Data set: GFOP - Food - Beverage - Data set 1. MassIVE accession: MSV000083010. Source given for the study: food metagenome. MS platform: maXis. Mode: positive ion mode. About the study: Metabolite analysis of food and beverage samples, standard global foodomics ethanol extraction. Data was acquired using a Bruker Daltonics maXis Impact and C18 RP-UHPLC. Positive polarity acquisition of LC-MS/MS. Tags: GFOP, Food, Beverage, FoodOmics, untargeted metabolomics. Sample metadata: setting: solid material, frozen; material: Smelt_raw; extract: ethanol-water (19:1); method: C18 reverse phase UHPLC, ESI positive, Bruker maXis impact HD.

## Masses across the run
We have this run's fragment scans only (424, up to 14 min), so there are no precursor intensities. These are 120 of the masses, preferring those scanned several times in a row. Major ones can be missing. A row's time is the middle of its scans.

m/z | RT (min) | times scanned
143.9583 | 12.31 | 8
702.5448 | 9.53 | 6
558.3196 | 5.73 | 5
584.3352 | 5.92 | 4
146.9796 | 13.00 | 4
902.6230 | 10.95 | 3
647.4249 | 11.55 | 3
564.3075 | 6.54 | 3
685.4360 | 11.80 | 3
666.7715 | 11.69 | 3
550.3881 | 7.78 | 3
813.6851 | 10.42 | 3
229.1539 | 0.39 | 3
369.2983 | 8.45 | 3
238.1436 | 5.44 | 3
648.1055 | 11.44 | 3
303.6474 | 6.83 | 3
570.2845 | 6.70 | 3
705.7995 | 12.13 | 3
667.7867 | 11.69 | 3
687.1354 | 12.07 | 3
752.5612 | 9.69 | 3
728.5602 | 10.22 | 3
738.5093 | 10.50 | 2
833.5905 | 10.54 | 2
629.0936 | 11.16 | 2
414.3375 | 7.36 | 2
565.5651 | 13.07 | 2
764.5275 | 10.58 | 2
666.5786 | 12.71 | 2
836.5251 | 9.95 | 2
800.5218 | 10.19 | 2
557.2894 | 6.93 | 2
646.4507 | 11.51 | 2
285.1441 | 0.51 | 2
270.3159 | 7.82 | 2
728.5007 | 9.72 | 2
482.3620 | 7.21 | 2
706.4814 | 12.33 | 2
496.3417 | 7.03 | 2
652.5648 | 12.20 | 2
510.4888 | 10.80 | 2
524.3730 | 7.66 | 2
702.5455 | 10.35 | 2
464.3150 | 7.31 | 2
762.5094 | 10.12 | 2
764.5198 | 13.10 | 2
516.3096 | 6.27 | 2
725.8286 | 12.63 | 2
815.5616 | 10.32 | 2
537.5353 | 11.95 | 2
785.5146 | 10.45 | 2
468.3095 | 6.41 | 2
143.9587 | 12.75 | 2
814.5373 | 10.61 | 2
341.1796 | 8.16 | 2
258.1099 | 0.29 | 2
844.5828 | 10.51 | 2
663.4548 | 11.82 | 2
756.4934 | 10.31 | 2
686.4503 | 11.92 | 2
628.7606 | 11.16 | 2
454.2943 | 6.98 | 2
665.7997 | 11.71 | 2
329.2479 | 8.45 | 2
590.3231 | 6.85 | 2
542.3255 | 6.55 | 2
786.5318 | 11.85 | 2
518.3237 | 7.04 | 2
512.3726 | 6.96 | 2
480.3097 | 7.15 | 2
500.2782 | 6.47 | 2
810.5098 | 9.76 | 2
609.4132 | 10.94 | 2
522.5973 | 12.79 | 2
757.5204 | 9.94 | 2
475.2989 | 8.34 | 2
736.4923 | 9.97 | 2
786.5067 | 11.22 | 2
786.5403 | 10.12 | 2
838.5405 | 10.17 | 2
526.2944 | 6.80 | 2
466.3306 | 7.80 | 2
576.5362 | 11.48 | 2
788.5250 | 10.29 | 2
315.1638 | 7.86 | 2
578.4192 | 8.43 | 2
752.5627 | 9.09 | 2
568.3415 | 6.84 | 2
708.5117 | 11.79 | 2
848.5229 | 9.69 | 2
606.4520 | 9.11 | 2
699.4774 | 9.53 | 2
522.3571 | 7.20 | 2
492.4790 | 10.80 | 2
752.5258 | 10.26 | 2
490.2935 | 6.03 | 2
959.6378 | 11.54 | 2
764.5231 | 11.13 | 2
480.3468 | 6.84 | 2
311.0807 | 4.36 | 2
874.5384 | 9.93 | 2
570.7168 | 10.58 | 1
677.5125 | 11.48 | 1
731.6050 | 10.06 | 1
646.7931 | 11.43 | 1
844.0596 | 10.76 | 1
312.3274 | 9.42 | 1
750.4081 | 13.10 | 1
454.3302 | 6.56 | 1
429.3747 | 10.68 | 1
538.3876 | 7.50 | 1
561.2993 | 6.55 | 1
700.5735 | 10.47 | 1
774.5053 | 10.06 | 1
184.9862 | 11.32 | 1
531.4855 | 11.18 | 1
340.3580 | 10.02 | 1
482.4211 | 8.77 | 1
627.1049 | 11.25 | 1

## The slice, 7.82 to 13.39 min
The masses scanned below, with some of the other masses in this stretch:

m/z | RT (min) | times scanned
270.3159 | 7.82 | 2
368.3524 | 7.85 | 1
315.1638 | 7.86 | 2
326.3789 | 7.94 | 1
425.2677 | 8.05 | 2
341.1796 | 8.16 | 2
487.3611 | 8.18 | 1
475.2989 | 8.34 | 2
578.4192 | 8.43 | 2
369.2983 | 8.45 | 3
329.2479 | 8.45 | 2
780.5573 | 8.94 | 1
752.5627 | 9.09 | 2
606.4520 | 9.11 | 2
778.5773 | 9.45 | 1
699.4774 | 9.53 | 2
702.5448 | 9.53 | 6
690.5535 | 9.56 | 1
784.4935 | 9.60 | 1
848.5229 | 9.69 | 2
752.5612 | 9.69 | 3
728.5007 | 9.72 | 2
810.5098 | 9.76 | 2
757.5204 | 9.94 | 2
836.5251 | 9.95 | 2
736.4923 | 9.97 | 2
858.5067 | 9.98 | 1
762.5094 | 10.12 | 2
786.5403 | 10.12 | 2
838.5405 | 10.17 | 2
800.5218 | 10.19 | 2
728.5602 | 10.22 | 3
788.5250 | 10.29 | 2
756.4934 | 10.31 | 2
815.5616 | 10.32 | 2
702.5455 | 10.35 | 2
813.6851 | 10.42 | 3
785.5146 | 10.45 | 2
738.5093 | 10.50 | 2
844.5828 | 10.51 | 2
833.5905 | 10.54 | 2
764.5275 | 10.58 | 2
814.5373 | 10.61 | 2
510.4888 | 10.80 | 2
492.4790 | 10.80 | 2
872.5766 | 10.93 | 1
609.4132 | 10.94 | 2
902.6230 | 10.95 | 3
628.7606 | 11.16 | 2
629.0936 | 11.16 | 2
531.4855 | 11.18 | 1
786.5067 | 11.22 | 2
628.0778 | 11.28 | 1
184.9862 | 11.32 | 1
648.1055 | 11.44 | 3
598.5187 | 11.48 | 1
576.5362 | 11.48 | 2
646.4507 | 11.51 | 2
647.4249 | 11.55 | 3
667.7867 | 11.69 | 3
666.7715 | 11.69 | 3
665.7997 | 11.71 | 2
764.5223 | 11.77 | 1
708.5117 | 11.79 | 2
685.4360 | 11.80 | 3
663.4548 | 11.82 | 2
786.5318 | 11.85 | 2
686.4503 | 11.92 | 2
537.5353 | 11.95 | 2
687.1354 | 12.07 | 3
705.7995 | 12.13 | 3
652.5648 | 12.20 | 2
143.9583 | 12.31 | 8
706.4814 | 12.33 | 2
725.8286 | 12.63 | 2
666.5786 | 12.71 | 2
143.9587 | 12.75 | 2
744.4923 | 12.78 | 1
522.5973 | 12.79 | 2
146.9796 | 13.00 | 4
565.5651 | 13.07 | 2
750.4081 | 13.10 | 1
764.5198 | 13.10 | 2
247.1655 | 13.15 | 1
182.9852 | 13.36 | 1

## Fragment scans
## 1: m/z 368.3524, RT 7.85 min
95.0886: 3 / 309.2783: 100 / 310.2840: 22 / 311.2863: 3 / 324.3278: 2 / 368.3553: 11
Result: Mass differences fit C3H9N to 309.2783. Likely formula C23H46NO2 ([M]+, ion C23H46NO2+).

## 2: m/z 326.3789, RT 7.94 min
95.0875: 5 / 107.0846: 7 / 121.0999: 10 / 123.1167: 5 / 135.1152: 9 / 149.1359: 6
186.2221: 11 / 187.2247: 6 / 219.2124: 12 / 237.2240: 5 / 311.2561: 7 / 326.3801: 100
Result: Ion formula C22H48N+; adduct and structure open.

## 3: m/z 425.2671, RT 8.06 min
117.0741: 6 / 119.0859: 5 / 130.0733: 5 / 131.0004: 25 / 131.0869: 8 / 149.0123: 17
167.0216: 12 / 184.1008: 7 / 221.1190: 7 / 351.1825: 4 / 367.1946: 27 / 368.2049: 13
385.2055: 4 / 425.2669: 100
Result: Ion formula C25H38NaO4+; adduct and structure open. Another ion of the same compound would help confirm this.

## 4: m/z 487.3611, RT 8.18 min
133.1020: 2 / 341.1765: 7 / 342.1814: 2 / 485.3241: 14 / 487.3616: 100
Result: Ion formula C25H52NaO7+; adduct and structure open. Another ion of the same compound would help confirm this.

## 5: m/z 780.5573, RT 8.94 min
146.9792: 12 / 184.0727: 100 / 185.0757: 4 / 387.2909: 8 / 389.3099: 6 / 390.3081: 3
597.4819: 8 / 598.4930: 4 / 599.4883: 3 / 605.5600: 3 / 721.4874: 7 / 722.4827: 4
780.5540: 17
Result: Tentative composition C42H80NNaO8P+. Likely class: Glycerophospholipids.

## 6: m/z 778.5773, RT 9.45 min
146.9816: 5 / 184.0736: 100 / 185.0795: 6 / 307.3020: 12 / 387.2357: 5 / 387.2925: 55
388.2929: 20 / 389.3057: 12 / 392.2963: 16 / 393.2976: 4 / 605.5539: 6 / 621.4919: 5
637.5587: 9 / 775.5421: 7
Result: Tentative composition C45H81NO7P+. Likely class: Glycerophospholipids.

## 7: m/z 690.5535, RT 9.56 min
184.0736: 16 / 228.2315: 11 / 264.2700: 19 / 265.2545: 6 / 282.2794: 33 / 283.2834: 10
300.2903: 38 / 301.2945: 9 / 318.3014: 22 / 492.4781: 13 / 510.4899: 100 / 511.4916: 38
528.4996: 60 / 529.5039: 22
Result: Mass differences fit C6H10O5 to 528.4996, C6H12O6 to 510.4899. Peaks explained: 528.4996 C32H66NO4+, 510.4899 C32H64NO3+, 300.2903 C18H38NO2+, 282.2794 C18H36NO+. Tentatively the lipid HexCer 32:0;O3 (C38H75NO9, [M+H]+).

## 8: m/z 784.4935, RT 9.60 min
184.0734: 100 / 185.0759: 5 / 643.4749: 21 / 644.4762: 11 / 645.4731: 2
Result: Mass differences fit C2H8NO4P to 643.4749. Tentative composition C45H71NO8P+. Likely class: Glycerophospholipids.

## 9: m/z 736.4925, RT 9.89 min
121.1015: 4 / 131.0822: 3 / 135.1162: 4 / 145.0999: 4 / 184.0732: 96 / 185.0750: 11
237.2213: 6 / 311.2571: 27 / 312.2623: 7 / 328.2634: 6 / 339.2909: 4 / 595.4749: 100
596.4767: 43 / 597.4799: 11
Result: Fragment formulas: 595.4749 C39H63O4+, 328.2634 C22H34NO+, 311.2571 C19H35O3+. Ion formula C41H71NO8P+; adduct and structure open. Likely class: Glycerophospholipids.

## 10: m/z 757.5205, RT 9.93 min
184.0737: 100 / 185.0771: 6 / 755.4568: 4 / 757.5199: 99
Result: Tentative composition C41H75NO9P+. What was isolated is the M+1 isotope of that ion.

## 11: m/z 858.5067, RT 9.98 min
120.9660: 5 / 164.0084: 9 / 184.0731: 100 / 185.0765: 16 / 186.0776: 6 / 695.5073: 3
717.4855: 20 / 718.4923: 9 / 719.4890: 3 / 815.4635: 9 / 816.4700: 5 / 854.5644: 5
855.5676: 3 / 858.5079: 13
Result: Mass differences fit C2H8NO4P to 717.4855. Tentative composition C49H74NNaO8P+. Another ion of the same compound would help confirm this.

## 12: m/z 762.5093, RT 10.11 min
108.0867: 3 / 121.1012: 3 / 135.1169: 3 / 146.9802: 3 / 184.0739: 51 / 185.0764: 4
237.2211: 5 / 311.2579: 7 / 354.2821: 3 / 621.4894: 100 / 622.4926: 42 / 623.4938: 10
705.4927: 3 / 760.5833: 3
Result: Assigned ions: 621.4894 C41H65O4+, 311.2579 C19H35O3+, 237.2211 C16H29O+. Ion formula C43H73NO8P+; adduct and structure open. Likely class: Glycerophospholipids.

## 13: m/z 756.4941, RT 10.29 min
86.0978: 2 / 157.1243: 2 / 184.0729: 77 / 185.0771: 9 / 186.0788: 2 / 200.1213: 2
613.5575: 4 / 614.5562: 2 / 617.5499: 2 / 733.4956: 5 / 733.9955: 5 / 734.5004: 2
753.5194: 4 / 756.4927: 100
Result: Probably PC 36:8, C44H72NO8P, as [M+H-H2O]+. A better scan would help confirm this.

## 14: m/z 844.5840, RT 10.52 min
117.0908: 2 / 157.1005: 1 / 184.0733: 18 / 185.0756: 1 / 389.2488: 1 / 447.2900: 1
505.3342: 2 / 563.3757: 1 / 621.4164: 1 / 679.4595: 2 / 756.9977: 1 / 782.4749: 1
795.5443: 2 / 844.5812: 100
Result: Tentative composition C49H83NO8P+. A better scan would help confirm this.

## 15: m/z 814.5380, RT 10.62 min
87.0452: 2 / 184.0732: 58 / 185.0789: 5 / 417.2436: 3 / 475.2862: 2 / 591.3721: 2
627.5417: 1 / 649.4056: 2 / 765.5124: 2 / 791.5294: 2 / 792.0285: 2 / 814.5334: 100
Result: Tentative composition C45H78NNaO8P+. Likely class: Glycerophospholipids. Another ion of the same compound would help confirm this.

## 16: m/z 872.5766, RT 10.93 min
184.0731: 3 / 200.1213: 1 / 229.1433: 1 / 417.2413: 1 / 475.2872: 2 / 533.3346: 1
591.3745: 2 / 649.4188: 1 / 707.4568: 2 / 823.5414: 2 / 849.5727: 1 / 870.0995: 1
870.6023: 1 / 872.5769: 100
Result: Tentative composition C50H83NO9P+. A better scan would help confirm this.

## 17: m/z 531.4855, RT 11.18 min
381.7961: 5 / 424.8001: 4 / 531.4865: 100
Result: Ion formula C32H64N2NaO2+; adduct and structure open. Another ion of the same compound would help confirm this.

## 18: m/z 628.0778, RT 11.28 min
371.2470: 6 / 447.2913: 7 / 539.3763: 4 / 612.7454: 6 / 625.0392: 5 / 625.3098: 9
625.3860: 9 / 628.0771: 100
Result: Likely inorganic or metal-containing ion. A better scan would help confirm this.

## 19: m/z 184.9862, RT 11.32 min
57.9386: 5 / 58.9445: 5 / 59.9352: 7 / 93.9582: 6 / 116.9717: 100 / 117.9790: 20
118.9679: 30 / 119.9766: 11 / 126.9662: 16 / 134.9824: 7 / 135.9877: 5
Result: Likely inorganic or metal-containing ion.

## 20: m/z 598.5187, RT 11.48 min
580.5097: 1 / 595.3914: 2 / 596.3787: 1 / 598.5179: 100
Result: Ion formula C37H69NNaO3+; adduct and structure open. Another ion of the same compound would help confirm this.

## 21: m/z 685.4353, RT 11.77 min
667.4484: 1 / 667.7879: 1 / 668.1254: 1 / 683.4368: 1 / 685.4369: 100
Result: Ion formula C42H63NaO4P+; adduct and structure open. Another ion of the same compound would help confirm this.

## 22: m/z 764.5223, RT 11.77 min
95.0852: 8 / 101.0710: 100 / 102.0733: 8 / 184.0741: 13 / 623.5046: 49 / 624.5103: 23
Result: Ion formula C43H75NO8P+; adduct and structure open. Some main peaks are unassigned, so the spectrum may be mixed.

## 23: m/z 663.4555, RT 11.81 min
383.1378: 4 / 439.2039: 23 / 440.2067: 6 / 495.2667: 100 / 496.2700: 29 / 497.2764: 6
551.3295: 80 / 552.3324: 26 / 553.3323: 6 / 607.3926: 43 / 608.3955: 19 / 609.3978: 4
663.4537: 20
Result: C42H63O4P, seen as [M+H]+. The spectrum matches Tris(2,4-di-tert-butylphenyl)phosphate, CC(C)(C)c1ccc(OP(=O)(Oc2ccc(C(C)(C)C)cc2C(C)(C)C)Oc2ccc(C(C)(C)C)cc2C(C)(C)C)c(C(C)(C)C)c1 (MSI level 2). Belongs to Organic acids and derivatives > Organic phosphoric acids and derivatives.

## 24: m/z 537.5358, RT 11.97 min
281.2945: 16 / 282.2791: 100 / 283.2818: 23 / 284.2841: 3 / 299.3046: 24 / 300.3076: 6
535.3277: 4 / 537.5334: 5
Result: Peaks explained: 299.3046 C18H39N2O+, 282.2791 C18H36NO+. [M+H]+ of C34H68N2O2; a weak lead is N-[2-(hexadecanoylamino)ethyl]hexadecanamide, CCCCCCCCCCCCCCCC(=O)NCCNC(=O)CCCCCCCCCCCCCCC or something close to it. Likely class: Fatty Acyls.

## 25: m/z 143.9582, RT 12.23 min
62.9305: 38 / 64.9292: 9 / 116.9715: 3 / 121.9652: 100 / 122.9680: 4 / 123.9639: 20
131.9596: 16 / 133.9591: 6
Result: Likely inorganic or metal-containing ion.

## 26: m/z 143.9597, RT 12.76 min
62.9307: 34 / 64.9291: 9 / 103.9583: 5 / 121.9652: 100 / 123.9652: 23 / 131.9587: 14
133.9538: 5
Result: Likely inorganic or metal-containing ion.

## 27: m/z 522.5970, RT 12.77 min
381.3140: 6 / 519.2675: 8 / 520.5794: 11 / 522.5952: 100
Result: Ion formula C36H76N+; adduct and structure open.

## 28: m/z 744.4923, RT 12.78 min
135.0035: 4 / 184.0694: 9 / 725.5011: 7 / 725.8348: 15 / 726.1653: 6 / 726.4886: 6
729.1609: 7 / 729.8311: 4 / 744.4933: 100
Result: Tentative composition C41H72NNaO7P+. Another ion of the same compound would help confirm this.

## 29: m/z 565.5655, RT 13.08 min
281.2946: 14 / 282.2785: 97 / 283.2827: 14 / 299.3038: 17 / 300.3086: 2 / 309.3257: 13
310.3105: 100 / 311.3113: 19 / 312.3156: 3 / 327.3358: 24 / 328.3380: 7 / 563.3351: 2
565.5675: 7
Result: Assigned product ions: 327.3358 C20H43N2O+, 310.3105 C20H40NO+, 282.2785 C18H36NO+. [M+H]+ of C36H72N2O2; a weak lead is N-[2-(hexadecanoylamino)ethyl]octadecanamide, CCCCCCCCCCCCCCCCCC(=O)NCCNC(=O)CCCCCCCCCCCCCCC or something close to it. Likely class: Fatty Acyls.

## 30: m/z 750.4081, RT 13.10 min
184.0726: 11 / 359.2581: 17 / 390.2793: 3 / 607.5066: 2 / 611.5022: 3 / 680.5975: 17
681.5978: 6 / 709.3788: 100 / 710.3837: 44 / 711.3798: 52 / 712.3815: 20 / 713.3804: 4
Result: Formula candidates: C39H60NO13+ 0.31. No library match.

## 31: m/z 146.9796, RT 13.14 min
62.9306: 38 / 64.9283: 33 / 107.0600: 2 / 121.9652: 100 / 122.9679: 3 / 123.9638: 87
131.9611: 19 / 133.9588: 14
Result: Likely inorganic or metal-containing ion.

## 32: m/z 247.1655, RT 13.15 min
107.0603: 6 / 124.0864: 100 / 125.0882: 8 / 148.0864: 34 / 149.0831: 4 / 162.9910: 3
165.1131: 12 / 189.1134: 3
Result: Peaks explained: 165.1131 C8H13N4+, 148.0864 C8H10N3+, 124.0864 C6H10N3+, 107.0603 C6H7N2+. Tentative composition C12H19N6+.

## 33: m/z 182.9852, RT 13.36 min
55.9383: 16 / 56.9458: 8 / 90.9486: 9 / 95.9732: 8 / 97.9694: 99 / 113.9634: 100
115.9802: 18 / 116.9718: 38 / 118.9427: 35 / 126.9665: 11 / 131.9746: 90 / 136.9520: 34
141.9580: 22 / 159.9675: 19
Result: Likely inorganic or metal-containing ion.

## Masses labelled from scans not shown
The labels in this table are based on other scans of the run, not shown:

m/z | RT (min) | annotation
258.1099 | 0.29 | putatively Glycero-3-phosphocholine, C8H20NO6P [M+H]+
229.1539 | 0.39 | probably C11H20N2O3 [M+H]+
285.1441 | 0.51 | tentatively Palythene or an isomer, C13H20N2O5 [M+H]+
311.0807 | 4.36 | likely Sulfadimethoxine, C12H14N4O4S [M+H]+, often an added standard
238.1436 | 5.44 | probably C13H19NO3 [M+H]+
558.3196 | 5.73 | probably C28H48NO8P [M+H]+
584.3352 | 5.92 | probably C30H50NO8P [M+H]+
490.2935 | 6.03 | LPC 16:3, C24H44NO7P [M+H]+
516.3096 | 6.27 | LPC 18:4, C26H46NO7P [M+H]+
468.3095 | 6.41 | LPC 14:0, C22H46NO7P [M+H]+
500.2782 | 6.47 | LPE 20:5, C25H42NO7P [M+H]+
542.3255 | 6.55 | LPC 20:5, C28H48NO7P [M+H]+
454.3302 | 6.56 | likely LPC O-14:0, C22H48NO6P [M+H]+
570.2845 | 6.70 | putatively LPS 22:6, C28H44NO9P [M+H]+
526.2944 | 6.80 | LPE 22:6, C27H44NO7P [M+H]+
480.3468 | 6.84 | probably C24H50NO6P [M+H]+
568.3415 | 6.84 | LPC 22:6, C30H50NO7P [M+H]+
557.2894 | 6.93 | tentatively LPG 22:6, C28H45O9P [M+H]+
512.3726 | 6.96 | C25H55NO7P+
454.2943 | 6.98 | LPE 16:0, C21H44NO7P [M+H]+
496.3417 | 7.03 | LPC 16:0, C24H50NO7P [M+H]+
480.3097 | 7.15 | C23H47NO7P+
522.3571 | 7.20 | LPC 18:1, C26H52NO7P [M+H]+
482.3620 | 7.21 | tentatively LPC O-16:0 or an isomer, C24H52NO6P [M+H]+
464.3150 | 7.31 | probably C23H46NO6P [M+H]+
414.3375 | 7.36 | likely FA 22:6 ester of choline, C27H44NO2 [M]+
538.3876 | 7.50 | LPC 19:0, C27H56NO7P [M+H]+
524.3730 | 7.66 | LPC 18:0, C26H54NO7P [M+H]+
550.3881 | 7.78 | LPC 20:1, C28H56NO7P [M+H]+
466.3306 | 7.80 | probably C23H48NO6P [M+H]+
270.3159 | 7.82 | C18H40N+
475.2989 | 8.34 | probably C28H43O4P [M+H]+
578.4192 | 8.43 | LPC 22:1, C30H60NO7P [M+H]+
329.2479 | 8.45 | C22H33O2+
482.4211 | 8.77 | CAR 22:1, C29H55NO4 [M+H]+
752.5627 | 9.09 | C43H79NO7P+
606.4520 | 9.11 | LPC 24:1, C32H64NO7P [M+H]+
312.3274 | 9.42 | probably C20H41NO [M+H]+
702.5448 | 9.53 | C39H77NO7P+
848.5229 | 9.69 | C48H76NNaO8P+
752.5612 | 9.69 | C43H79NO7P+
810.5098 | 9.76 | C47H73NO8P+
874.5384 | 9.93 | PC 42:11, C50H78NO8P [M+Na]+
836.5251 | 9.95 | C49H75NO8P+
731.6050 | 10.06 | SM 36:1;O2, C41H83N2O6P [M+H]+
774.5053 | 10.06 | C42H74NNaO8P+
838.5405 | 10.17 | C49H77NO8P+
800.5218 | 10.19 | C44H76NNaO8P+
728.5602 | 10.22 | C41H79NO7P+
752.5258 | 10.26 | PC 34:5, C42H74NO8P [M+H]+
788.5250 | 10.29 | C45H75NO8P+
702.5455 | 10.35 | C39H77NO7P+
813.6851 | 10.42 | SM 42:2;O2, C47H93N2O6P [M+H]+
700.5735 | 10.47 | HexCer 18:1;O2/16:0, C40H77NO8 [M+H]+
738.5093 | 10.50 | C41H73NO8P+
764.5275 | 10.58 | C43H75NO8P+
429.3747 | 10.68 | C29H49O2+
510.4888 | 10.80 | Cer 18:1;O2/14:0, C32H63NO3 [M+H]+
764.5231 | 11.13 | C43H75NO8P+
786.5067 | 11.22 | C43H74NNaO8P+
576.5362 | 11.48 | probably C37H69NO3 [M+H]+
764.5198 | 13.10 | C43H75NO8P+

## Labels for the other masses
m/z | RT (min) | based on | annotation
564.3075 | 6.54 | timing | probably [M+Na]+ of the molecule that gives 542.3255 (LPC 20:5)
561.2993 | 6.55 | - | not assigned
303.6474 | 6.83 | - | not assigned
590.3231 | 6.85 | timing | probably [M+Na]+ of the molecule that gives 568.3415 (LPC 22:6)
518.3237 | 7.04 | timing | probably [M+Na]+ of the molecule that gives 496.3417 (LPC 16:0)
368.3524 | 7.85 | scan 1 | probably C23H46NO2 [M]+
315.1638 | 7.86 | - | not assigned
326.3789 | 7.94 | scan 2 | probably C22H48N+
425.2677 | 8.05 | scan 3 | probably C25H38NaO4+
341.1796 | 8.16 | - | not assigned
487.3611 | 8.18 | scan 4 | probably C25H52NaO7+
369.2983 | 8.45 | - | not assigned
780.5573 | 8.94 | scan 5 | tentatively C42H80NNaO8P+
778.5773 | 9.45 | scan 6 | tentatively C45H81NO7P+
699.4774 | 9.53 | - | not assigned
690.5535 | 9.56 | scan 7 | tentatively HexCer 32:0;O3, C38H75NO9 [M+H]+
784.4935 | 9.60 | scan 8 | tentatively C45H71NO8P+
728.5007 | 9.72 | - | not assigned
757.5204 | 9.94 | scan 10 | perhaps an isotope peak of C41H75NO9P+
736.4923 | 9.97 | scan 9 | C41H71NO8P+
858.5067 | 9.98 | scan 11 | tentatively C49H74NNaO8P+
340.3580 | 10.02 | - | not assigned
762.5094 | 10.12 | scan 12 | C43H73NO8P+
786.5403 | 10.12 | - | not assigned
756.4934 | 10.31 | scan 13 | likely PC 36:8, C44H72NO8P [M+H-H2O]+
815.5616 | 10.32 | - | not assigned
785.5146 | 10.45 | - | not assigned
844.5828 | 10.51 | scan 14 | tentatively C49H83NO8P+
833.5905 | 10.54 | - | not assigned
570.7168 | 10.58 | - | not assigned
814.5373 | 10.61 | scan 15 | tentatively C45H78NNaO8P+
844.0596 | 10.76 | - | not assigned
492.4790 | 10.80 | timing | probably [M+H-H2O]+ of the molecule that gives 510.4888 (Cer 18:1;O2/14:0)
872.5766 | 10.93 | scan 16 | tentatively C50H83NO9P+
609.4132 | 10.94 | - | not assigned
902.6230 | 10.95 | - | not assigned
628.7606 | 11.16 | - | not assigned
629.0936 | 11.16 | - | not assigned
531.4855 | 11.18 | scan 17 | probably C32H64N2NaO2+
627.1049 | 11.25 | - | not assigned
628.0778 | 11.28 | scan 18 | probably an inorganic or metal-containing ion
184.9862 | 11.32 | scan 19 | probably an inorganic or metal-containing ion
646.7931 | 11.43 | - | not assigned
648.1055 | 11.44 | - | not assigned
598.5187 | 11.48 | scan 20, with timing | probably [M+Na]+ of the molecule that gives 576.5362 (C37H69NO3)
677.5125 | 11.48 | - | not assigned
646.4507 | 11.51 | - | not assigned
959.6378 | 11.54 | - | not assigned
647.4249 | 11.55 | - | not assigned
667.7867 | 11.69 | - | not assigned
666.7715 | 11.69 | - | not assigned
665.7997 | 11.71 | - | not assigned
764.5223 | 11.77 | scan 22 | probably C43H75NO8P+ (the spectrum may be mixed)
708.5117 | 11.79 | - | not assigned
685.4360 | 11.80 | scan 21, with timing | probably [M+Na]+ of the molecule that gives 663.4548 (putatively Tris(2,4-di-tert-butylphenyl)phosphate), usually a lab contaminant
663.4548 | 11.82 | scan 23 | putatively Tris(2,4-di-tert-butylphenyl)phosphate, C42H63O4P [M+H]+, usually a lab contaminant
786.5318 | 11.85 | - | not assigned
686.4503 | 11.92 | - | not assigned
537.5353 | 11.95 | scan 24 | tentatively N-[2-(hexadecanoylamino)ethyl]hexadecanamide or an isomer, C34H68N2O2 [M+H]+, usually a lab contaminant
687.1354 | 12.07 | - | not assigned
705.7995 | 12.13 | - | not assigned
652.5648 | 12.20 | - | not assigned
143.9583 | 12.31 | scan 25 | probably an inorganic or metal-containing ion
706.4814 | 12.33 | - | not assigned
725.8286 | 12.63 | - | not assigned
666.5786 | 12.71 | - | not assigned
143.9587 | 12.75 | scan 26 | probably an inorganic or metal-containing ion
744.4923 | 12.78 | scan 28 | tentatively C41H72NNaO7P+
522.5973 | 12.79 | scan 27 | probably C36H76N+
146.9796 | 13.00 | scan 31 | probably an inorganic or metal-containing ion
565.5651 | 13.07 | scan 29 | tentatively N-[2-(hexadecanoylamino)ethyl]octadecanamide or an isomer, C36H72N2O2 [M+H]+, usually a lab contaminant
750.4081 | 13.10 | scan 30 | not assigned
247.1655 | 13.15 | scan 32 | tentatively C12H19N6+
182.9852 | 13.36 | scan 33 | probably an inorganic or metal-containing ion

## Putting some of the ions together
- At 6.55 min, 2 masses probably come from one molecule, LPC 20:5 (C28H48NO7P): 542.3255 [M+H]+ and 564.3075 [M+Na]+.
- At 6.84 min, 2 masses probably come from one molecule, LPC 22:6 (C30H50NO7P): 568.3415 [M+H]+ and 590.3231 [M+Na]+.
- At 7.03 min, 2 masses probably come from one molecule, LPC 16:0 (C24H50NO7P): 496.3417 [M+H]+ and 518.3237 [M+Na]+.
- At 10.80 min, 2 masses probably come from one molecule, Cer 18:1;O2/14:0 (C32H63NO3): 510.4888 [M+H]+ and 492.4790 [M+H-H2O]+.
- At 11.48 min, 2 masses probably come from one molecule, C37H69NO3: 576.5362 [M+H]+ and 598.5187 [M+Na]+.
- At 11.82 min, 2 masses probably come from one molecule, putatively Tris(2,4-di-tert-butylphenyl)phosphate (C42H63O4P), usually a lab contaminant: 663.4548 [M+H]+ and 685.4360 [M+Na]+.